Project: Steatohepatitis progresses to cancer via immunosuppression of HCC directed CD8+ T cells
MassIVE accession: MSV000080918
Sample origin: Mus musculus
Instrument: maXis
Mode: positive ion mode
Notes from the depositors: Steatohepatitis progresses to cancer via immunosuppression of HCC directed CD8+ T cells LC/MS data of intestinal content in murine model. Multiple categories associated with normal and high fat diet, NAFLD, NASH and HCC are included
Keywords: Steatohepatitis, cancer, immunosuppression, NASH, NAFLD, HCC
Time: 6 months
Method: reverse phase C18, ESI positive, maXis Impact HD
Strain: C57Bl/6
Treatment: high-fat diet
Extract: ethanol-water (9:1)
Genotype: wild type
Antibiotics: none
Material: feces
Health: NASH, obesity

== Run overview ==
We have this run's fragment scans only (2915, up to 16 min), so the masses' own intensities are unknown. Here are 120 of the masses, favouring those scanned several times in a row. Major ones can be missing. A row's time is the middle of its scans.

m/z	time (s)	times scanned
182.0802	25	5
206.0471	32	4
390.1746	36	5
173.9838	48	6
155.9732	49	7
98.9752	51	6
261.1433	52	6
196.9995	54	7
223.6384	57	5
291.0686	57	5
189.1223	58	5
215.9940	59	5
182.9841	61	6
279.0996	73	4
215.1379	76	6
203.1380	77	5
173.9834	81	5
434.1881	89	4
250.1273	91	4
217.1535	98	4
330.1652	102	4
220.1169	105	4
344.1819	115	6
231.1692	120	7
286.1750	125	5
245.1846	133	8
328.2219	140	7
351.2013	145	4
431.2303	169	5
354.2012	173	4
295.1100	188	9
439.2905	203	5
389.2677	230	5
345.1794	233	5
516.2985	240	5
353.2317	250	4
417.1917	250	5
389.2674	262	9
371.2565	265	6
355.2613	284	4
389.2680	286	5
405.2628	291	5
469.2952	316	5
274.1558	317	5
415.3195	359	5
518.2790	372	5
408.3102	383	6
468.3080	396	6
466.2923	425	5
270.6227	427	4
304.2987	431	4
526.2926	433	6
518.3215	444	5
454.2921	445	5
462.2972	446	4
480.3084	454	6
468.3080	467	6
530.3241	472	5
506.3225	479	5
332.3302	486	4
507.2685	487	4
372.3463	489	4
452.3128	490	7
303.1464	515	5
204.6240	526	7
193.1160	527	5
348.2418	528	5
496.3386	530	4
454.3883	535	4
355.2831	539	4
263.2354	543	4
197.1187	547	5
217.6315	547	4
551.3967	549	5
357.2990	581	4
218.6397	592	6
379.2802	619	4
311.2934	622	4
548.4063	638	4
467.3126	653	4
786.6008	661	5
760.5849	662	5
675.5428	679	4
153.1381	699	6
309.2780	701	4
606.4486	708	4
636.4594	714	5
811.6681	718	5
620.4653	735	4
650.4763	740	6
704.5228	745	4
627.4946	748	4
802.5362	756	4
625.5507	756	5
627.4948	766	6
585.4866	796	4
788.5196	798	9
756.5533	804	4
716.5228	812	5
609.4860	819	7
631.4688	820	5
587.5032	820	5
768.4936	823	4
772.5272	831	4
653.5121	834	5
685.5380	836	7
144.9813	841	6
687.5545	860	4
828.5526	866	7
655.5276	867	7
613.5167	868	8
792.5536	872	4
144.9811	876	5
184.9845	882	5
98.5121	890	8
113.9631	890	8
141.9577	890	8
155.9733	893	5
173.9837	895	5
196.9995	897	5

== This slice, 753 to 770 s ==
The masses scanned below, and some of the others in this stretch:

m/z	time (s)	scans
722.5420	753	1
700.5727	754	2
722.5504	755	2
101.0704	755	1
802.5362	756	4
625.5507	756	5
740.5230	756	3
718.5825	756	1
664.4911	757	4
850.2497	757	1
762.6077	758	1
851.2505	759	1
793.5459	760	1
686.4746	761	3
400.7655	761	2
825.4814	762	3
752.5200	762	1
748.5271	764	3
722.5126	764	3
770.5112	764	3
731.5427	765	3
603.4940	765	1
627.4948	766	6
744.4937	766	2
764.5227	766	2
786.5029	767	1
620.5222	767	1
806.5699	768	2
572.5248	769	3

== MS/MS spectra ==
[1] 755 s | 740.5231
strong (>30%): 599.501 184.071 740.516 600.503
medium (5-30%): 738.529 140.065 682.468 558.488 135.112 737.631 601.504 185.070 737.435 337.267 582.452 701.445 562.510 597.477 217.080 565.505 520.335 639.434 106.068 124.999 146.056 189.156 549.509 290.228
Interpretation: Composition C41H75NO8P+; not identified further. (p = 0.92).
Fragment ions:
124.999: C2H6O4P+
184.071: C5H15NO4P+
520.335: C26H51NO7P+
558.488: C36H64NO3+
582.452: C30H65NO7P+
599.501: C39H67O4+
639.434: C36H64O7P+
740.516: precursor

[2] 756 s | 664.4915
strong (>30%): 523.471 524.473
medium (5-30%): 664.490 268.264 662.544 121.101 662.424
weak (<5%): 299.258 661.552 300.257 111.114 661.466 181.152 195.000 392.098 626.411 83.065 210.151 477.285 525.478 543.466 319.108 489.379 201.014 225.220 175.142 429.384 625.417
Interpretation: [M+H]+ of PE 30:0, C35H70NO8P (rule-based lipid annotation). Sum composition; the individual chains are not resolved.
Fragment ions:
121.101: C9H13+
268.264: C17H34NO+
299.258: C18H35O3+
523.471: C33H63O4+
664.490: precursor

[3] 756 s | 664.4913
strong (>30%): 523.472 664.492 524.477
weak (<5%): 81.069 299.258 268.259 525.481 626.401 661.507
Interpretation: Lipid: PE 30:0 (C35H70NO8P, [M+H]+).
Fragment ions:
81.069: C6H9+
299.258: C18H35O3+
523.472: C33H63O4+
664.492: precursor

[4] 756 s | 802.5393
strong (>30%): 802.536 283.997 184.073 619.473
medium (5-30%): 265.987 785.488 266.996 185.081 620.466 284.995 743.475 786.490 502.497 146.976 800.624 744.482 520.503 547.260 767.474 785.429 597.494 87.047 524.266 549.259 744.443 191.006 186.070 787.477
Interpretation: Level 3: PC 38:8 | C46H76NO8P | [M+H]+.
Fragment ions:
184.073: C5H15NO4P+
185.081: C9H13O4+
502.497: C34H64NO+
549.259: C29H42O8P+
802.536: precursor

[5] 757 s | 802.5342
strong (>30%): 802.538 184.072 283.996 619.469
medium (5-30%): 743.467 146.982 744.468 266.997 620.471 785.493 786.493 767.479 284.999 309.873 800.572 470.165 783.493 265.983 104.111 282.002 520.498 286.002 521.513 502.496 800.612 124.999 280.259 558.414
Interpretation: Ion formula probably C44H78NNaO8P+. (p = 0.58).
Fragment ions:
280.259: C16H35NNaO+
802.538: precursor

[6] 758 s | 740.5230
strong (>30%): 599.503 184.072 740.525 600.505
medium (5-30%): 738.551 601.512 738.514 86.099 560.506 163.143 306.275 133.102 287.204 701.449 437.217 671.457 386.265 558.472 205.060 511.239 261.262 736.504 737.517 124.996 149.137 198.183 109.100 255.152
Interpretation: Composition C41H75NO8P+; not identified further. (p = 0.98).
Fragment ions:
109.100: C8H13+
133.102: C10H13+
184.072: C5H15NO4P+
198.183: C12H24NO+
205.060: C8H14O4P+
599.503: C39H67O4+
671.457: C37H68O8P+ loss of C4H7N
740.525: precursor

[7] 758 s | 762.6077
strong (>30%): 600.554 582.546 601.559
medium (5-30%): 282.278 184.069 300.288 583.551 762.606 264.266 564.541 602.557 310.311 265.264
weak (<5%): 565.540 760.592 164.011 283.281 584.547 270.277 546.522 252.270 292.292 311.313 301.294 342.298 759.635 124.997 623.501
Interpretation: C42H84NO10+; most likely C42H83NO10 as [M+H]+. No structure assigned. (p = 0.96).
Fragment ions:
264.266: C18H34N+
282.278: C18H36NO+
300.288: C18H38NO2+
310.311: C20H40NO+
582.546: C36H72NO4+
600.554: C36H74NO5+
762.606: precursor

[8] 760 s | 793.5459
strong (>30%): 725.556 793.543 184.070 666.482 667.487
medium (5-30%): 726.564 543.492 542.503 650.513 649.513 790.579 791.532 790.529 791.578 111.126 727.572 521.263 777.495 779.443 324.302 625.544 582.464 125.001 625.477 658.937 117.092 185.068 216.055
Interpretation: Tentatively the lipid PC 36:7 (C44H74NO8P, [M+NH4]+). (p = 0.58).
Fragment ions:
117.092: C6H13O2+
185.068: C4H14N2O4P+
521.263: C28H42O7P+
666.482: C38H69NO6P+
793.543: precursor

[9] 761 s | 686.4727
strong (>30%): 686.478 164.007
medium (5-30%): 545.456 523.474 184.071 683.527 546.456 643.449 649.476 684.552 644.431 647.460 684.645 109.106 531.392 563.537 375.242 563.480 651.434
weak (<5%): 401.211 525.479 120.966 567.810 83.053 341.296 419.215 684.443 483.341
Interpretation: Comes out with scan 2, and the two masses fit one molecule, C35H70NO8P, as [M+H]+ there and [M+Na]+ here. Without that clue: Precursor ion composition C37H69NO8P+; no structure assigned.
Fragment ions:
401.211: C20H34O6P+
419.215: C20H36O7P+
483.341: C24H52O7P+
545.456: C35H61O4+
644.431: C34H63NO8P+ loss of C3H6
647.460: C35H68O8P+ loss of C2HN
651.434: C37H64O7P+ loss of H2O + NH3
686.478: precursor

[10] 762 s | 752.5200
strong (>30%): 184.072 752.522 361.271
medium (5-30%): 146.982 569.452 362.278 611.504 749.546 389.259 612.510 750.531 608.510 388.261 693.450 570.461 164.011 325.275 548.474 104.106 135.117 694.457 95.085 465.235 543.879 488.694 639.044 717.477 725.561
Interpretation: Ion formula probably C42H75NO8P+. (p = 0.76). Likely class: Glycerophospholipids.
Fragment ions:
95.085: C7H11+
104.106: C5H14NO+
135.117: C10H15+
184.072: C5H15NO4P+
361.271: C23H37O3+
362.278: C19H41NO3P+
465.235: C25H38O6P+
548.474: C31H67NO4P+
611.504: C40H67O4+
612.510: C36H71NO4P+
693.450: C39H66O8P+ loss of C3H9N
717.477: C42H70O7P+ loss of H2O + NH3
752.522: precursor

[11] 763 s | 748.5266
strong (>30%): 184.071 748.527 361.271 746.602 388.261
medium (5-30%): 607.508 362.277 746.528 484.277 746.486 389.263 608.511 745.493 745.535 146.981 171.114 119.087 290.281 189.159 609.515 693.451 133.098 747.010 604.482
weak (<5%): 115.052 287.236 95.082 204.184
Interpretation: Composition C43H75NO7P+; not identified further. (p = 1.00).
Fragment ions:
119.087: C9H11+
184.071: C5H15NO4P+
287.236: C20H31O+
290.281: C20H36N+
361.271: C23H37O3+
484.277: C25H43NO6P+
604.482: C37H67NO3P+
607.508: C41H67O3+
608.511: C37H71NO3P+
748.527: precursor

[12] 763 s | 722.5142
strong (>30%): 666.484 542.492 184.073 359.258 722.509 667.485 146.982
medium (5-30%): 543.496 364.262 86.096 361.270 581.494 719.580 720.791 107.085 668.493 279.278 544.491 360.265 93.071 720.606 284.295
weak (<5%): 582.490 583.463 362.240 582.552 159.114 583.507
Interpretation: Composition C41H73NO7P+; not identified further. (p = 0.99).
Fragment ions:
86.096: C5H12N+
93.071: C7H9+
107.085: C8H11+
184.073: C5H15NO4P+
284.295: C18H38NO+
359.258: C23H35O3+
361.270: C23H37O3+
542.492: C36H64NO2+
581.494: C39H65O3+
666.484: C38H69NO6P+ loss of C3H4O
668.493: C38H71NO6P+ loss of C3H2O
722.509: precursor

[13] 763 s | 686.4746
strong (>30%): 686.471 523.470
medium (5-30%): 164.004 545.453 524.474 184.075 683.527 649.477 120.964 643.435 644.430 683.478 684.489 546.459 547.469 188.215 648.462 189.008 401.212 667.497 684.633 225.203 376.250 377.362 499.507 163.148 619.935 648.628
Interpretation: Elutes with scan 2, and together they fit one molecule, C35H70NO8P, as [M+H]+ there and [M+Na]+ here. The ion is then C35H70NNaO8P+.
Fragment ions:
163.148: C12H19+
184.075: C12H10NO+
499.507: C32H67O3+
545.453: C33H62NaO4+
547.469: C33H64NaO4+
643.435: C33H65NaO8P+ loss of C2H5N
644.430: C32H64NNaO8P+ loss of C3H6
648.462: C34H67NO8P+ loss of CH3Na
649.477: C35H70O8P+ loss of NNa
686.471: precursor

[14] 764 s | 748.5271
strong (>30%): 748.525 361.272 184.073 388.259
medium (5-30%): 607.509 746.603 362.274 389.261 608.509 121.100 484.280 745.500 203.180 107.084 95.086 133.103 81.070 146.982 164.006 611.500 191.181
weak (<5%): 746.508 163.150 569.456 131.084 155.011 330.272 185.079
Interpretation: Composition C43H75NO7P+; not identified further. (p = 1.00). Likely class: Glycerophospholipids.
Fragment ions:
81.070: C6H9+
95.086: C7H11+
107.084: C8H11+
121.100: C9H13+
131.084: C10H11+
155.011: C3H8O5P+
184.073: C5H15NO4P+
203.180: C15H23+
361.272: C23H37O3+
484.280: C25H43NO6P+
607.509: C41H67O3+
608.509: C37H71NO3P+
748.525: precursor

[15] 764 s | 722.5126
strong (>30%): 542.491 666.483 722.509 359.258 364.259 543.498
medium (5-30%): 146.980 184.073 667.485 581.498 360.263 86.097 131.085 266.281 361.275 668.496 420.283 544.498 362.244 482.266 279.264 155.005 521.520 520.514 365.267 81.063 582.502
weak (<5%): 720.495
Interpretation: Composition C41H73NO7P+; not identified further. (p = 0.99). Likely class: Glycerophospholipids.
Fragment ions:
86.097: C5H12N+
131.085: C10H11+
184.073: C5H15NO4P+
359.258: C23H35O3+
361.275: C23H37O3+
365.267: C22H37O4+
420.283: C21H43NO5P+
482.266: C25H41NO6P+
542.491: C36H64NO2+
666.483: C38H69NO6P+ loss of C3H4O
668.496: C38H71NO6P+ loss of C3H2O
722.509: precursor

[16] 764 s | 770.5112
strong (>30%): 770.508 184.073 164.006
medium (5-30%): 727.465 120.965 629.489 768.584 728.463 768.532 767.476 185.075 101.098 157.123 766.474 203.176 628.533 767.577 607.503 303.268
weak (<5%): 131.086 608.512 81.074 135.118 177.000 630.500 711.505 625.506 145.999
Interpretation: Composition C43H74NNaO7P+; not identified further. This ion alone may not settle the call. (p = 0.95).
Fragment ions:
131.086: C10H11+
157.123: C9H17O2+
303.268: C21H35O+
711.505: C42H73NaO5P+ loss of CHNO2
727.465: C41H69NaO7P+ loss of C2H5N
728.463: C40H68NNaO7P+ loss of C3H6
770.508: precursor

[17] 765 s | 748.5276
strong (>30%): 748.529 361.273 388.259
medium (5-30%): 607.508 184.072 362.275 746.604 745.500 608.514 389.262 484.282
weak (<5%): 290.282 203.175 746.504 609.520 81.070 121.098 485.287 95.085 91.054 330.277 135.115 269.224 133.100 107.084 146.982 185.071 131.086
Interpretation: Composition C43H75NO7P+; not identified further. (p = 1.00).
Fragment ions:
81.070: C6H9+
91.054: C7H7+
95.085: C7H11+
133.100: C10H13+
135.115: C10H15+
184.072: C5H15NO4P+
269.224: C20H29+
290.282: C20H36N+
330.277: C22H36NO+
361.273: C23H37O3+
484.282: C25H43NO6P+
607.508: C41H67O3+
748.529: precursor

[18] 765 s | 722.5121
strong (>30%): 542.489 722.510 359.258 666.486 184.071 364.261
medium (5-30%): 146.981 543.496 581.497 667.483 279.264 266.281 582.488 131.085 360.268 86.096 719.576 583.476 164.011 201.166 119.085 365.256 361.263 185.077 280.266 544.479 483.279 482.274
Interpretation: Composition C41H73NO7P+; not identified further. (p = 0.99). Likely class: Glycerophospholipids.
Fragment ions:
86.096: C5H12N+
119.085: C9H11+
131.085: C10H11+
164.011: C4H7NO4P+
266.281: C18H36N+
359.258: C23H35O3+
360.268: C26H34N+
542.489: C36H64NO2+
544.479: C32H67NO3P+
666.486: C38H69NO6P+ loss of C3H4O
722.510: precursor

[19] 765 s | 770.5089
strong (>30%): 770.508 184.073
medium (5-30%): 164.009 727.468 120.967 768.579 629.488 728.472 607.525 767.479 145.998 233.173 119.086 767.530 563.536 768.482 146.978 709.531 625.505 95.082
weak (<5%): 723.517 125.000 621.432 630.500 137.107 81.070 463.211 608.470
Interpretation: Composition C43H74NNaO7P+; not identified further. (p = 0.95). Likely class: Glycerophospholipids. This ion alone may not settle the call.
Fragment ions:
81.070: C6H9+
119.086: C9H11+
120.967: C2H2O4P+
145.998: C2H6NNaO3P+
233.173: C12H25O4+
629.488: C41H66NaO3+
727.468: C41H69NaO7P+ loss of C2H5N
770.508: precursor

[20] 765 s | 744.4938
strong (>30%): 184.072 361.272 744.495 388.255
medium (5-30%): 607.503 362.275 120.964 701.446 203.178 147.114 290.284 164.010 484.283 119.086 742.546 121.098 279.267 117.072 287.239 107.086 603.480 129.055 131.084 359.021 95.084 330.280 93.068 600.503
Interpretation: Composition C41H72NNaO7P+; not identified further. This ion alone may not settle the call. (p = 0.94).
Fragment ions:
107.086: C8H11+
119.086: C9H11+
129.055: C6H9O3+
290.284: C20H36N+
330.280: C22H36NO+
388.255: C18H40NNaO4P+
484.283: C25H43NO6P+
607.503: C39H68NaO3+
701.446: C39H67NaO7P+ loss of C2H5N
744.495: precursor

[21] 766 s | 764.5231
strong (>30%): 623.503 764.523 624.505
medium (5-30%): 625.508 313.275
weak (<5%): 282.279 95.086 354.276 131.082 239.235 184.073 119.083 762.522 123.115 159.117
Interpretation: [M+H]+ of PE 38:6, C43H74NO8P (rule-based lipid annotation). Sum composition; the individual chains are not resolved.
Fragment ions:
282.279: C18H36NO+
623.503: C41H67O4+
764.523: precursor

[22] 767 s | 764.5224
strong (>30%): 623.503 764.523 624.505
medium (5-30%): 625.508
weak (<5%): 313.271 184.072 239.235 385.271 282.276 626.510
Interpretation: PE 38:6, C43H74NO8P, [M+H]+; phosphatidylethanolamine by its class-specific fragments.
Fragment ions:
313.271: C19H37O3+
623.503: C41H67O4+
764.523: precursor

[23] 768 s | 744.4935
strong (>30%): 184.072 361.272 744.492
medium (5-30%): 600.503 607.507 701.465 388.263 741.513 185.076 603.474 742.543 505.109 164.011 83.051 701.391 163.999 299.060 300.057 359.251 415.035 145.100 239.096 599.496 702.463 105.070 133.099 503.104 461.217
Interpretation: Composition C41H72NNaO7P+; not identified further. This ion alone may not settle the call. (p = 0.94).
Fragment ions:
105.070: C8H9+
145.100: C11H13+
607.507: C39H68NaO3+
744.492: precursor

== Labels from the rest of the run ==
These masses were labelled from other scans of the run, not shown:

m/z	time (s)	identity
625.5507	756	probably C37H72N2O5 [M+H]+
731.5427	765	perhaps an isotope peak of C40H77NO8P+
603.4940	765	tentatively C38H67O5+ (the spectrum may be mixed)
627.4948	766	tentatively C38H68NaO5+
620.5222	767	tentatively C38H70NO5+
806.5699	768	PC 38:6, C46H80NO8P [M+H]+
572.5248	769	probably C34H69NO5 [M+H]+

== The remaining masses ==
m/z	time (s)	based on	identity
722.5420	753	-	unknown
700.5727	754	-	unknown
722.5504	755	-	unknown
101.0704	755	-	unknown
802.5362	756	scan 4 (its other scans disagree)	PC 38:8, C46H76NO8P [M+H]+
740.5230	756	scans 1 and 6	C41H75NO8P+
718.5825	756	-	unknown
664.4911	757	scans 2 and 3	PE 30:0, C35H70NO8P [M+H]+
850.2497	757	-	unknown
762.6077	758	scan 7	probably C42H83NO10 [M+H]+
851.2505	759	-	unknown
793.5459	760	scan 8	tentatively PC 36:7, C44H74NO8P [M+NH4]+
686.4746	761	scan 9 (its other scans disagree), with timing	C37H69NO8P+, though it may just be [M+Na]+ of the molecule that gives 664.4911 (PE 30:0)
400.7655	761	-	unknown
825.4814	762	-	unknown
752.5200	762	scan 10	tentatively C42H75NO8P+
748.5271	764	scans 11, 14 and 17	C43H75NO7P+
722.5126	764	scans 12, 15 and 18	C41H73NO7P+
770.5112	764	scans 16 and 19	probably C43H74NNaO7P+
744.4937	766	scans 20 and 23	probably C41H72NNaO7P+
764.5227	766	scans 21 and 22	PE 38:6, C43H74NO8P [M+H]+
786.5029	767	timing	probably [M+Na]+ of the molecule that gives 764.5227 (PE 38:6)

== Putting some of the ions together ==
- At 766 s, 2 masses probably come from one molecule, PE 38:6 (C43H74NO8P): 764.5227 [M+H]+ and 786.5029 [M+Na]+.